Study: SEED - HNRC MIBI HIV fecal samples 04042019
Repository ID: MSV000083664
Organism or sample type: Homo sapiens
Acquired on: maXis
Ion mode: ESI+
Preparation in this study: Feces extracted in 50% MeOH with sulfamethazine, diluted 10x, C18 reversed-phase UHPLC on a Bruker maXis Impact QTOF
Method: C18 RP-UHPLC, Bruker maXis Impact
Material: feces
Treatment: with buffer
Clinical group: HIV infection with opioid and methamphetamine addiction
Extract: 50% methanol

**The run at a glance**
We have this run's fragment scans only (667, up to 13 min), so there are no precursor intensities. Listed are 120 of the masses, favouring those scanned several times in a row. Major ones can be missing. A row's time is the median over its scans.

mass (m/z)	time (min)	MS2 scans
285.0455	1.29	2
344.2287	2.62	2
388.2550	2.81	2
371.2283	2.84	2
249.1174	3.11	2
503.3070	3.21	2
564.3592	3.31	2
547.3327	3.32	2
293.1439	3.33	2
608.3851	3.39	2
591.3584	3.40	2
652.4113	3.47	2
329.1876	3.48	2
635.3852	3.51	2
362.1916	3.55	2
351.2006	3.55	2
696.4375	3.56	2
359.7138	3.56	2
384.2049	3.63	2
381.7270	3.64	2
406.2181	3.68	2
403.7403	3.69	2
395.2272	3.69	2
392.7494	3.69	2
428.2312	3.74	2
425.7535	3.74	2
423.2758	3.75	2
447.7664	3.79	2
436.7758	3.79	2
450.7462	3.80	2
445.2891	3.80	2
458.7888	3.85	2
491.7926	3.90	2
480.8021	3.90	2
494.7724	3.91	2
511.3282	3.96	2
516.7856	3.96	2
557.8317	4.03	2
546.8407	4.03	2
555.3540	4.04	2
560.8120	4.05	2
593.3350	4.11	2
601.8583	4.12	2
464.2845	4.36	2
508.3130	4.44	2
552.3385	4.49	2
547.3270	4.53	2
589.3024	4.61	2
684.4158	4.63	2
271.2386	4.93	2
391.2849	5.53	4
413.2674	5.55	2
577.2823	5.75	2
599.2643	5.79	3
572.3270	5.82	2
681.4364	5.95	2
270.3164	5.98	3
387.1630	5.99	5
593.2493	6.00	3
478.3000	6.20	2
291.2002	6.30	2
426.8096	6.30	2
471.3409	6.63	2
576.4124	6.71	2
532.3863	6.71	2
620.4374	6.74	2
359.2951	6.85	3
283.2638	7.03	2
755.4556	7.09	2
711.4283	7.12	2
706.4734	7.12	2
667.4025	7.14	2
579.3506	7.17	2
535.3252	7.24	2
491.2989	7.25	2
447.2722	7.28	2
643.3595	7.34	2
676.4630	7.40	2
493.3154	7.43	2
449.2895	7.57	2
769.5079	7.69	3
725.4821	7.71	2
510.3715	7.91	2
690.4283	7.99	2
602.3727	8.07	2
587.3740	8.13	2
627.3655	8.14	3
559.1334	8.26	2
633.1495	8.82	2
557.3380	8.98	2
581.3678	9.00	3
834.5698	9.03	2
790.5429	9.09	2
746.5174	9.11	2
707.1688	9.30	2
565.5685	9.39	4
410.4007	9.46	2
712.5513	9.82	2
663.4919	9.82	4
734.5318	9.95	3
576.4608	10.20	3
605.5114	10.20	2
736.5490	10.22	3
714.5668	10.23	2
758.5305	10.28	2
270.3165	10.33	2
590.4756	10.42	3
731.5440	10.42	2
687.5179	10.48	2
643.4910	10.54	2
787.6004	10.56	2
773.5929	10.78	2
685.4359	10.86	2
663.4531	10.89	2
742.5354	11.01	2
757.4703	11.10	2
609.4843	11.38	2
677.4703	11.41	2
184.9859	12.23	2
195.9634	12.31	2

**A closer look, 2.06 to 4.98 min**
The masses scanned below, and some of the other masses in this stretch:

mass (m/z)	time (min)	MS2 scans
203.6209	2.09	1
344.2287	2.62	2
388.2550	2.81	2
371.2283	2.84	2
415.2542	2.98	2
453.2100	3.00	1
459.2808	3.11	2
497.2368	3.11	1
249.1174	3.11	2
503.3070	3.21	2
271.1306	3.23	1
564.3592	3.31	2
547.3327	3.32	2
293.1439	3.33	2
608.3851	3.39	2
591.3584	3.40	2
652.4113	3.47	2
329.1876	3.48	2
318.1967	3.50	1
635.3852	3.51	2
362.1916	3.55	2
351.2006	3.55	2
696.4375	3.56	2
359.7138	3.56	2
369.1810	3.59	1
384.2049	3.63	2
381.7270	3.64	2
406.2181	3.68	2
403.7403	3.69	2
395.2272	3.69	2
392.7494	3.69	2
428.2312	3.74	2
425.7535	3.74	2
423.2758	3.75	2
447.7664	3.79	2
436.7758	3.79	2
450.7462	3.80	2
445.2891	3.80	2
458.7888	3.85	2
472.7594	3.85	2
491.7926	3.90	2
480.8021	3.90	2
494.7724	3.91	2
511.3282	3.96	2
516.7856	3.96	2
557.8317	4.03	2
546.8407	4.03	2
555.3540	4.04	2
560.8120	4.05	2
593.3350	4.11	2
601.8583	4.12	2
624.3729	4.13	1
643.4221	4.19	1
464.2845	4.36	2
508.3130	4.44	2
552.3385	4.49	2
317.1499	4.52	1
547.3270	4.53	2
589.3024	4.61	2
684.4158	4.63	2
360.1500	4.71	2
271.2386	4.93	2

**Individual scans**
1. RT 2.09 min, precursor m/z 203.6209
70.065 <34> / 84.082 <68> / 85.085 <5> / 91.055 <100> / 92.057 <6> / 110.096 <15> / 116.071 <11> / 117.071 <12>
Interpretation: No confident match or formula.

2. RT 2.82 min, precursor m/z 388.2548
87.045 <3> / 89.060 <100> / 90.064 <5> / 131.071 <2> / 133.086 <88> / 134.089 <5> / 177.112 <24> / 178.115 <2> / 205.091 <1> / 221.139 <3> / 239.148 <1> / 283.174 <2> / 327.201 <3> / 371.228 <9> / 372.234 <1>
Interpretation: [M+NH4]+ of C16H34O9, probably Octaethylene glycol, OCCOCCOCCOCCOCCOCCOCCOCCO. (p = 0.89). Likely class: Organooxygen compounds.
Possible structures for C16H34O9 [M+NH4]+ (probability):
Octaethylene glycol, OCCOCCOCCOCCOCCOCCOCCOCCO (89%)
none of these (11%)

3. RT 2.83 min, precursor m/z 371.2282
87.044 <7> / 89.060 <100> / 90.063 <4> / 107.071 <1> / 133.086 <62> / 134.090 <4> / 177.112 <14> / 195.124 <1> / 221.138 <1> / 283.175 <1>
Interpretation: Elutes with scan 2, and the two masses fit one molecule, C16H34O9, as [M+NH4]+ there and [M+H]+ here. The ion is then C16H35O9+.

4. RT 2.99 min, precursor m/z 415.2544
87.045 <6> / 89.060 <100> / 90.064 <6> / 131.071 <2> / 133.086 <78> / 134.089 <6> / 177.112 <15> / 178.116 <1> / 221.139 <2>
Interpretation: [M+H]+ of C18H38O10. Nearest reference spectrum Nonaethylene glycol, OCCOCCOCCOCCOCCOCCOCCOCCOCCO; the fit is partial, so an isomer is as likely. (Organic oxygen compounds / Organooxygen compounds)

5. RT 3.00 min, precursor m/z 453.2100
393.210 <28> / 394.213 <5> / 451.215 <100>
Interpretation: Elutes with scan 4, and together they fit one molecule, C18H38O10, as [M+H]+ there and [M+K]+ here. That would make the ion C18H38KO10+.

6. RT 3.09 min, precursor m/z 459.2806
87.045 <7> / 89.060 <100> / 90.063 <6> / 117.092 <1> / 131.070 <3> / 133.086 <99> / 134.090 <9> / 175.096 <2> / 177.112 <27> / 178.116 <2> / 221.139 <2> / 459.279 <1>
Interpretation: [M+H]+ of C20H42O11. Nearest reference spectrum decaethylene glycol, OCCOCCOCCOCCOCCOCCOCCOCCOCCOCCO; the fit is partial, so an isomer is as likely. Compound class: Organic oxygen compounds / Organooxygen compounds.

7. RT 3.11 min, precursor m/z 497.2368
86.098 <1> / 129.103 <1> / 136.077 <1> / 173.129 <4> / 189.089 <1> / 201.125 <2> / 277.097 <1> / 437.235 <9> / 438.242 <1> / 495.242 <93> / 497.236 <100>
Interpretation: Elutes with scan 6, and the two masses fit one molecule, C20H42O11, as [M+H]+ there and [M+K]+ here. That would make the ion C20H42KO11+.

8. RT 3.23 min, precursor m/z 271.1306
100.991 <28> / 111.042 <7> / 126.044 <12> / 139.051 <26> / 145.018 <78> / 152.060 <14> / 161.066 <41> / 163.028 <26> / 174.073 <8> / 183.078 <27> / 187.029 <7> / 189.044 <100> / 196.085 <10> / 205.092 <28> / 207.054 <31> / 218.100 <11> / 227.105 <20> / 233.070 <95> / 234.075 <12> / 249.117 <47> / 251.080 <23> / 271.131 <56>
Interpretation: Likely calcium adduct ion: CaC9H24N2O3Na+. (p = 0.55)

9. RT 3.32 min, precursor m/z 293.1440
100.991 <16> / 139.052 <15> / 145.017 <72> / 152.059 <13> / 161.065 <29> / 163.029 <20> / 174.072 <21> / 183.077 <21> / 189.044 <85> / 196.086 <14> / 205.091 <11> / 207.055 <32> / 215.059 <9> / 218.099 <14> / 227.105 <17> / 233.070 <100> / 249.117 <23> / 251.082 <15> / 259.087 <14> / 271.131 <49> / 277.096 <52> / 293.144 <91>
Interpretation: Likely calcium adduct ion: CaC15H25O3+. (p = 0.55)

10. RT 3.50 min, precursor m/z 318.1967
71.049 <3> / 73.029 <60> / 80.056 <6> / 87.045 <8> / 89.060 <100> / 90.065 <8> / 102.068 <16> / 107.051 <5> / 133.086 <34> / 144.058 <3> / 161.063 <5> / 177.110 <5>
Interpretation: Low-mass fragments fit 89.060 C4H9O2+, 87.045 C4H7O2+, 73.029 C3H5O2+.

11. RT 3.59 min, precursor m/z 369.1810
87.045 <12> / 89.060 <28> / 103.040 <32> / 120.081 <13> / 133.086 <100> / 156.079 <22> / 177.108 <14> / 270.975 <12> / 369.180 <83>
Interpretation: Likely formula C21H24N2O4 ([M+H]+, ion C21H25N2O4+). (p = 0.80)

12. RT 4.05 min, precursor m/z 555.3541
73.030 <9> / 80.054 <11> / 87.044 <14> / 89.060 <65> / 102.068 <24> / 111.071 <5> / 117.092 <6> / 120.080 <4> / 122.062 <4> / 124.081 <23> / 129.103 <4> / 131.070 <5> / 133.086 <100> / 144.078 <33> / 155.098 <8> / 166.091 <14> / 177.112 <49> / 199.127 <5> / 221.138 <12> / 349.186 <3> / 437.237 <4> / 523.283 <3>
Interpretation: Low-mass fragments fit 131.070 C6H11O3+, 89.060 C4H9O2+, 87.044 C4H7O2+.

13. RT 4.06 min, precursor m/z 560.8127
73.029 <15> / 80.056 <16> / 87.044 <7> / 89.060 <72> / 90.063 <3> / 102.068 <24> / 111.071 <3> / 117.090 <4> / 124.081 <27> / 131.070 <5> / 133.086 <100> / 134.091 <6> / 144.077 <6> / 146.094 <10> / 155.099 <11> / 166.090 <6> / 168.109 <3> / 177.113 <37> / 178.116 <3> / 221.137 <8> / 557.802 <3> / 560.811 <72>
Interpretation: Low-mass fragments fit 144.077 C5H10N3O2+, 89.060 C4H9O2+, 87.044 C4H7O2+, 73.029 C3H5O2+.

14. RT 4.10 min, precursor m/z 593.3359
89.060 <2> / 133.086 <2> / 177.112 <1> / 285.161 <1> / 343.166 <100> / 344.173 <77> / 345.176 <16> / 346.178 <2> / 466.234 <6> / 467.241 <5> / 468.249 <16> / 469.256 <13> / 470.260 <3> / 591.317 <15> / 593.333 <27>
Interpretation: Assigned product ions: 468.249 C26H34N3O5+, 343.166 C19H23N2O4+. Likely formula C33H44N4O6 ([M+H]+, ion C33H45N4O6+). (p = 0.88). Likely class: Tetrapyrroles and derivatives.
Possible structures for C33H44N4O6 [M+H]+ (probability):
CCC1=C(C)C(=O)NC1CC1=NC(=Cc2[nH]c(CC3NC(=O)C(CC)C3C)c(C)c2CCC(=O)O)C(CCC(=O)O)=C1C (in silico) (12%)
CCC=C(C)C(Cc1[nH]c(C=C2N=C(CC3NC(=O)C(C)=C3CC)C(C)=C2CCC(=O)O)c(CCC(=O)O)c1C)NC=O (4%)
none of these (84%)

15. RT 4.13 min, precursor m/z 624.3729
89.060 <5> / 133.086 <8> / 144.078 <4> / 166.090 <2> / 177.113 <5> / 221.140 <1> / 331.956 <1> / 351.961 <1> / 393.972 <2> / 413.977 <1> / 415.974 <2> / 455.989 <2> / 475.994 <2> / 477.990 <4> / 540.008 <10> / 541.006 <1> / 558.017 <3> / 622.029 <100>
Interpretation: Low-mass fragments fit 89.060 C4H9O2+.

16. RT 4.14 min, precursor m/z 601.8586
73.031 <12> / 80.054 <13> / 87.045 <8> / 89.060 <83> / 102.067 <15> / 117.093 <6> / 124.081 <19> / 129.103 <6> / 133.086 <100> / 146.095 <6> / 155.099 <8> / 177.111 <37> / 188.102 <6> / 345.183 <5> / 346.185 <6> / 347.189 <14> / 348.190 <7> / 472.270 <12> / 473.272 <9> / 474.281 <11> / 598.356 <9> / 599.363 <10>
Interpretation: Low-mass fragments fit 89.060 C4H9O2+, 87.045 C4H7O2+.

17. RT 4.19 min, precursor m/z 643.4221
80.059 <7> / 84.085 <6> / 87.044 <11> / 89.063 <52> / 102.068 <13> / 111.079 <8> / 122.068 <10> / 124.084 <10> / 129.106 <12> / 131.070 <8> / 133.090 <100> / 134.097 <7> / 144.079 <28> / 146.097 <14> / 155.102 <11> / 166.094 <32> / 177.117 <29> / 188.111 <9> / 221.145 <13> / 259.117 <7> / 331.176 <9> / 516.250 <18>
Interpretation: Low-mass fragments fit 146.097 C10H12N+, 134.097 C9H12N+, 87.044 C4H7O2+.

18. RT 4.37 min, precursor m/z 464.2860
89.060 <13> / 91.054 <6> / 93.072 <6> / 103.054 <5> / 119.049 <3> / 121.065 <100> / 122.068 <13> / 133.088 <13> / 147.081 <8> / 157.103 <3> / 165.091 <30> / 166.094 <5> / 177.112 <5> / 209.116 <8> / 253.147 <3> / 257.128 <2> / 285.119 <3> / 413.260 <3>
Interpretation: Tentatively OCCOCCOCCOCCOCCOCCOCCOCCOc1ccccc1 (C22H38O9, [M+NH4]+). (p = 0.65). Likely class: Phenol ethers.
Possible structures for C22H38O9 [M+NH4]+ (probability):
OCCOCCOCCOCCOCCOCCOCCOCCOc1ccccc1 (65%)
none of these (35%)

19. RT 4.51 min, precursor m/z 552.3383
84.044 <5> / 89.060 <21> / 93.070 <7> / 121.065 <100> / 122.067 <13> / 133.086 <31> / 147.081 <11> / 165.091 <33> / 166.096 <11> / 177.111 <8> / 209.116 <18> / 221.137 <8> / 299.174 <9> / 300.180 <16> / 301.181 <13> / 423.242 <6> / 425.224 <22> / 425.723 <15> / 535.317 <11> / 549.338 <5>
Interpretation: Assigned ions: 300.180 C15H26NO5+, 165.091 C10H13O2+, 121.065 C8H9O+, 89.060 C4H9O2+. [M+NH4]+ of C26H46O11, probably OCCOCCOCCOCCOCCOCCOCCOCCOCCOCCOc1ccccc1. (p = 0.70).
Possible structures for C26H46O11 [M+NH4]+ (probability):
OCCOCCOCCOCCOCCOCCOCCOCCOCCOCCOc1ccccc1 (70%)
none of these (30%)

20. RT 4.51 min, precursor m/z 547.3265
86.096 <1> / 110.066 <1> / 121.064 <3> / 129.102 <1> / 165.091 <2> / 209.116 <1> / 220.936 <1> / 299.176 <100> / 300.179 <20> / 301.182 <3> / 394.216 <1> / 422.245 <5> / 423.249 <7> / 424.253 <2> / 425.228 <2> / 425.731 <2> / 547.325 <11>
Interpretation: Likely formula C32H42N4O4 ([M+H]+, ion C32H43N4O4+). (p = 0.80)

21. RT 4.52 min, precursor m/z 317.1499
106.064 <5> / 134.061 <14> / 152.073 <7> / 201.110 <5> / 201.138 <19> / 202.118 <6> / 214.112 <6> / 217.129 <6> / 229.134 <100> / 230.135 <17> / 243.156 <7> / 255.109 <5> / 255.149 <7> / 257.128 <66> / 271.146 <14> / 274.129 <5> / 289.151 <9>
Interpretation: Neutral losses: C2H4O2 to 257.128. Best ion formula, uncertain: C17H21N2O4+. The call may need more than this one scan. (p = 0.60)

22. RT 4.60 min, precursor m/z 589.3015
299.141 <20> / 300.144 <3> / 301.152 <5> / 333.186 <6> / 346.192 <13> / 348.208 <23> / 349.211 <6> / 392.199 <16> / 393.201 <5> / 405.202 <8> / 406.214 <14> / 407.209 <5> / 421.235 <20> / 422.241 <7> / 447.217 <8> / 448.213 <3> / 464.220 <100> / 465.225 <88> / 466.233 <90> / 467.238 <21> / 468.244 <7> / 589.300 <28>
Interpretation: Likely formula C33H40N4O6 ([M+H]+, ion C33H41N4O6+). (p = 0.87). Likely class: Tetrapyrroles and derivatives.
Possible structures for C33H40N4O6 [M+H]+ (probability):
CC=C1C(=CC2=NC(=Cc3[nH]c(CC4NC(=O)C(CC)=C4C)c(C)c3CCC(=O)O)C(CCC(=O)O)=C2C)NC(=O)C1C (in silico) (13%)
none of these (87%)

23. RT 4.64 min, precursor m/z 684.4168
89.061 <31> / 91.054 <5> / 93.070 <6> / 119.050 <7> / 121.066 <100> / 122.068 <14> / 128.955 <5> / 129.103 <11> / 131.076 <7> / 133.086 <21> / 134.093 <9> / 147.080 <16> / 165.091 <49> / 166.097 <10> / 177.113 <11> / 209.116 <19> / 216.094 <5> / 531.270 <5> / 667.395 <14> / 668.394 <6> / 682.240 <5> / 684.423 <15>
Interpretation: Tentatively OCCOCCOCCOCCOCCOCCOCCOCCOCCOCCOCCOCCOCCOc1ccccc1 (C32H58O14, [M+NH4]+). (p = 0.57). Likely class: Phenol ethers.
Possible structures for C32H58O14 [M+NH4]+ (probability):
OCCOCCOCCOCCOCCOCCOCCOCCOCCOCCOCCOCCOCCOc1ccccc1 (57%)
none of these (43%)

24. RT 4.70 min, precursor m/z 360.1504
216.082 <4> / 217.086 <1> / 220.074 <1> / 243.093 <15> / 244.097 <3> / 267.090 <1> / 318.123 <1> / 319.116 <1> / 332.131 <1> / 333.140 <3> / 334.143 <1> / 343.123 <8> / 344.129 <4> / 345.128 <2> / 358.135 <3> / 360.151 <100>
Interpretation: Likely formula C25H17N3 ([M+H]+, ion C25H18N3+). (p = 0.99).
Possible structures for C25H17N3 [M+H]+ (probability):
Turbomycin A, C1=Nc2ccccc2C1=C(c1c[nH]c2ccccc12)c1c[nH]c2ccccc12 (25%)
2,3-bis(1H-indol-3-yl)quinoline, c1ccc2nc(-c3c[nH]c4ccccc34)c(-c3c[nH]c4ccccc34)cc2c1 (5%)
2-[bis(1H-indol-2-yl)methylidene]indole, C1=c2ccccc2=NC1=C(c1cc2ccccc2[nH]1)c1cc2ccccc2[nH]1 (4%)
none of these (66%)

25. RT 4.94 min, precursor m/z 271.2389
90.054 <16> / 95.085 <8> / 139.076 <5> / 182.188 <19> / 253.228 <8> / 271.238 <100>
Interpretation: Neutral losses: H2O to 253.228. Best ion formula, uncertain: C15H31N2O2+. A better scan would help confirm this.

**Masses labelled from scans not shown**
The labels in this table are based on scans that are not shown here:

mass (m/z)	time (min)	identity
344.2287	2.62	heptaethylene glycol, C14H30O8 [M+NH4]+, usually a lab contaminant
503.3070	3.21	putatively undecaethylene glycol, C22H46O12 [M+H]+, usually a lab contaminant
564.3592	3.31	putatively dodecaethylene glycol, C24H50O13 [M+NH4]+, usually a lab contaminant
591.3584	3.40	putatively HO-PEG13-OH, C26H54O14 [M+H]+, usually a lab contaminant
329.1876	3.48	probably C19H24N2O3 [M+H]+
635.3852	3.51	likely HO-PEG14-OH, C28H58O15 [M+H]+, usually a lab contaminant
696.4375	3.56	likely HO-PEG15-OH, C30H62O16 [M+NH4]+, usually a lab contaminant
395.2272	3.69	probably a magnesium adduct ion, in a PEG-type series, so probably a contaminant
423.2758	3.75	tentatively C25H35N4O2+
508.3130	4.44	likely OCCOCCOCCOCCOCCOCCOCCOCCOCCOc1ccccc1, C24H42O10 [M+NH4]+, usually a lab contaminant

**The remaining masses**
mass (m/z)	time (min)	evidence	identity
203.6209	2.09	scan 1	unlabelled
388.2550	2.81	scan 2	likely Octaethylene glycol, C16H34O9 [M+NH4]+, usually a lab contaminant
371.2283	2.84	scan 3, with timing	probably [M+H]+ of the molecule that gives 388.2550 (likely Octaethylene glycol), usually a lab contaminant
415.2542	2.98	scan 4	tentatively Nonaethylene glycol or an isomer, C18H38O10 [M+H]+, usually a lab contaminant
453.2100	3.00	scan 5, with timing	probably [M+K]+ of the molecule that gives 415.2542 (tentatively Nonaethylene glycol or an isomer), usually a lab contaminant
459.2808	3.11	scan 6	tentatively decaethylene glycol or an isomer, C20H42O11 [M+H]+, usually a lab contaminant
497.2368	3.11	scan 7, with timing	probably [M+K]+ of the molecule that gives 459.2808 (tentatively decaethylene glycol or an isomer), usually a lab contaminant
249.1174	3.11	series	probably an ethoxylated polymer, in a series 44.026 Da apart in neutral mass
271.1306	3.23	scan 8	probably a calcium adduct ion, in a PEG-type series, so probably a contaminant
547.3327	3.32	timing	probably [M+H]+ of the molecule that gives 564.3592 (putatively dodecaethylene glycol), usually a lab contaminant
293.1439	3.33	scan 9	probably a calcium adduct ion, in a PEG-type series, so probably a contaminant
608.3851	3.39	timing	probably [M+NH4]+ of the molecule that gives 591.3584 (putatively HO-PEG13-OH), usually a lab contaminant
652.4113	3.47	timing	probably [M+NH4]+ of the molecule that gives 635.3852 (likely HO-PEG14-OH), usually a lab contaminant
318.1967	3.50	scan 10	unlabelled
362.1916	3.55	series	probably an ethoxylated polymer, in a series 44.026 Da apart in neutral mass
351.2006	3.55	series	probably an ethoxylated polymer, in a series 44.026 Da apart in neutral mass
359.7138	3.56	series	probably an ethoxylated polymer, in a series 44.026 Da apart in neutral mass
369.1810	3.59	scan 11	probably C21H24N2O4 [M+H]+
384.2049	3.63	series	probably an ethoxylated polymer, in a series 44.026 Da apart in neutral mass
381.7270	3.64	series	probably an ethoxylated polymer, in a series 44.026 Da apart in neutral mass
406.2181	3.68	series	probably an ethoxylated polymer, in a series 44.026 Da apart in neutral mass
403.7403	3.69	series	probably an ethoxylated polymer, in a series 44.026 Da apart in neutral mass
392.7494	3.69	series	probably an ethoxylated polymer, in a series 44.026 Da apart in neutral mass
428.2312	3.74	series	probably an ethoxylated polymer, in a series 44.026 Da apart in neutral mass
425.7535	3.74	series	probably an ethoxylated polymer, in a series 44.026 Da apart in neutral mass
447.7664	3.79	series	probably an ethoxylated polymer, in a series 44.026 Da apart in neutral mass
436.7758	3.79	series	probably an ethoxylated polymer, in a series 44.026 Da apart in neutral mass
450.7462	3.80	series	probably an ethoxylated polymer, in a series 44.026 Da apart in neutral mass
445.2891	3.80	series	probably an ethoxylated polymer, in a series 44.026 Da apart in neutral mass
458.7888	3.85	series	probably an ethoxylated polymer, in a series 44.026 Da apart in neutral mass
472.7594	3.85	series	probably an ethoxylated polymer, in a series 44.026 Da apart in neutral mass
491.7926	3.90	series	probably an ethoxylated polymer, in a series 44.026 Da apart in neutral mass
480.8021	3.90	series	probably an ethoxylated polymer, in a series 44.026 Da apart in neutral mass
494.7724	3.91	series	probably an ethoxylated polymer, in a series 44.026 Da apart in neutral mass
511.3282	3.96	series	probably an ethoxylated polymer, in a series 44.026 Da apart in neutral mass
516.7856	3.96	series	probably an ethoxylated polymer, in a series 44.026 Da apart in neutral mass
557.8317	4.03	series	probably an ethoxylated polymer, in a series 44.026 Da apart in neutral mass
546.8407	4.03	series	probably an ethoxylated polymer, in a series 44.026 Da apart in neutral mass
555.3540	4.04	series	probably an ethoxylated polymer, in a series 44.026 Da apart in neutral mass
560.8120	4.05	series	probably an ethoxylated polymer, in a series 44.026 Da apart in neutral mass
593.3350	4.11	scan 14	probably C33H44N4O6 [M+H]+
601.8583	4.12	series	probably an ethoxylated polymer, in a series 44.026 Da apart in neutral mass
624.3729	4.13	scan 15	unlabelled
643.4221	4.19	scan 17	unlabelled
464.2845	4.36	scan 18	tentatively OCCOCCOCCOCCOCCOCCOCCOCCOc1ccccc1, C22H38O9 [M+NH4]+, usually a lab contaminant
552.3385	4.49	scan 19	likely OCCOCCOCCOCCOCCOCCOCCOCCOCCOCCOc1ccccc1, C26H46O11 [M+NH4]+, usually a lab contaminant
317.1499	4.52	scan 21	tentatively C17H21N2O4+
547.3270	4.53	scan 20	probably C32H42N4O4 [M+H]+
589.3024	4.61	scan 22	probably C33H40N4O6 [M+H]+
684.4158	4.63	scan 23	tentatively OCCOCCOCCOCCOCCOCCOCCOCCOCCOCCOCCOCCOCCOc1ccccc1, C32H58O14 [M+NH4]+, usually a lab contaminant
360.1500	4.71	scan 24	probably C25H17N3 [M+H]+
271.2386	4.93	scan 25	tentatively C15H31N2O2+

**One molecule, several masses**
- At 2.81 min, 2 masses probably come from one molecule, likely Octaethylene glycol (C16H34O9), usually a lab contaminant: 388.2550 [M+NH4]+ and 371.2283 [M+H]+.
- At 2.98 min, 2 masses probably come from one molecule, tentatively Nonaethylene glycol or an isomer (C18H38O10), usually a lab contaminant: 415.2542 [M+H]+ and 453.2100 [M+K]+.
- At 3.11 min, 2 masses probably come from one molecule, tentatively decaethylene glycol or an isomer (C20H42O11), usually a lab contaminant: 459.2808 [M+H]+ and 497.2368 [M+K]+.
- At 3.31 min, 2 masses probably come from one molecule, putatively dodecaethylene glycol (C24H50O13), usually a lab contaminant: 564.3592 [M+NH4]+ and 547.3327 [M+H]+.
- At 3.40 min, 2 masses probably come from one molecule, putatively HO-PEG13-OH (C26H54O14), usually a lab contaminant: 591.3584 [M+H]+ and 608.3851 [M+NH4]+.
- At 3.51 min, 2 masses probably come from one molecule, likely HO-PEG14-OH (C28H58O15), usually a lab contaminant: 635.3852 [M+H]+ and 652.4113 [M+NH4]+.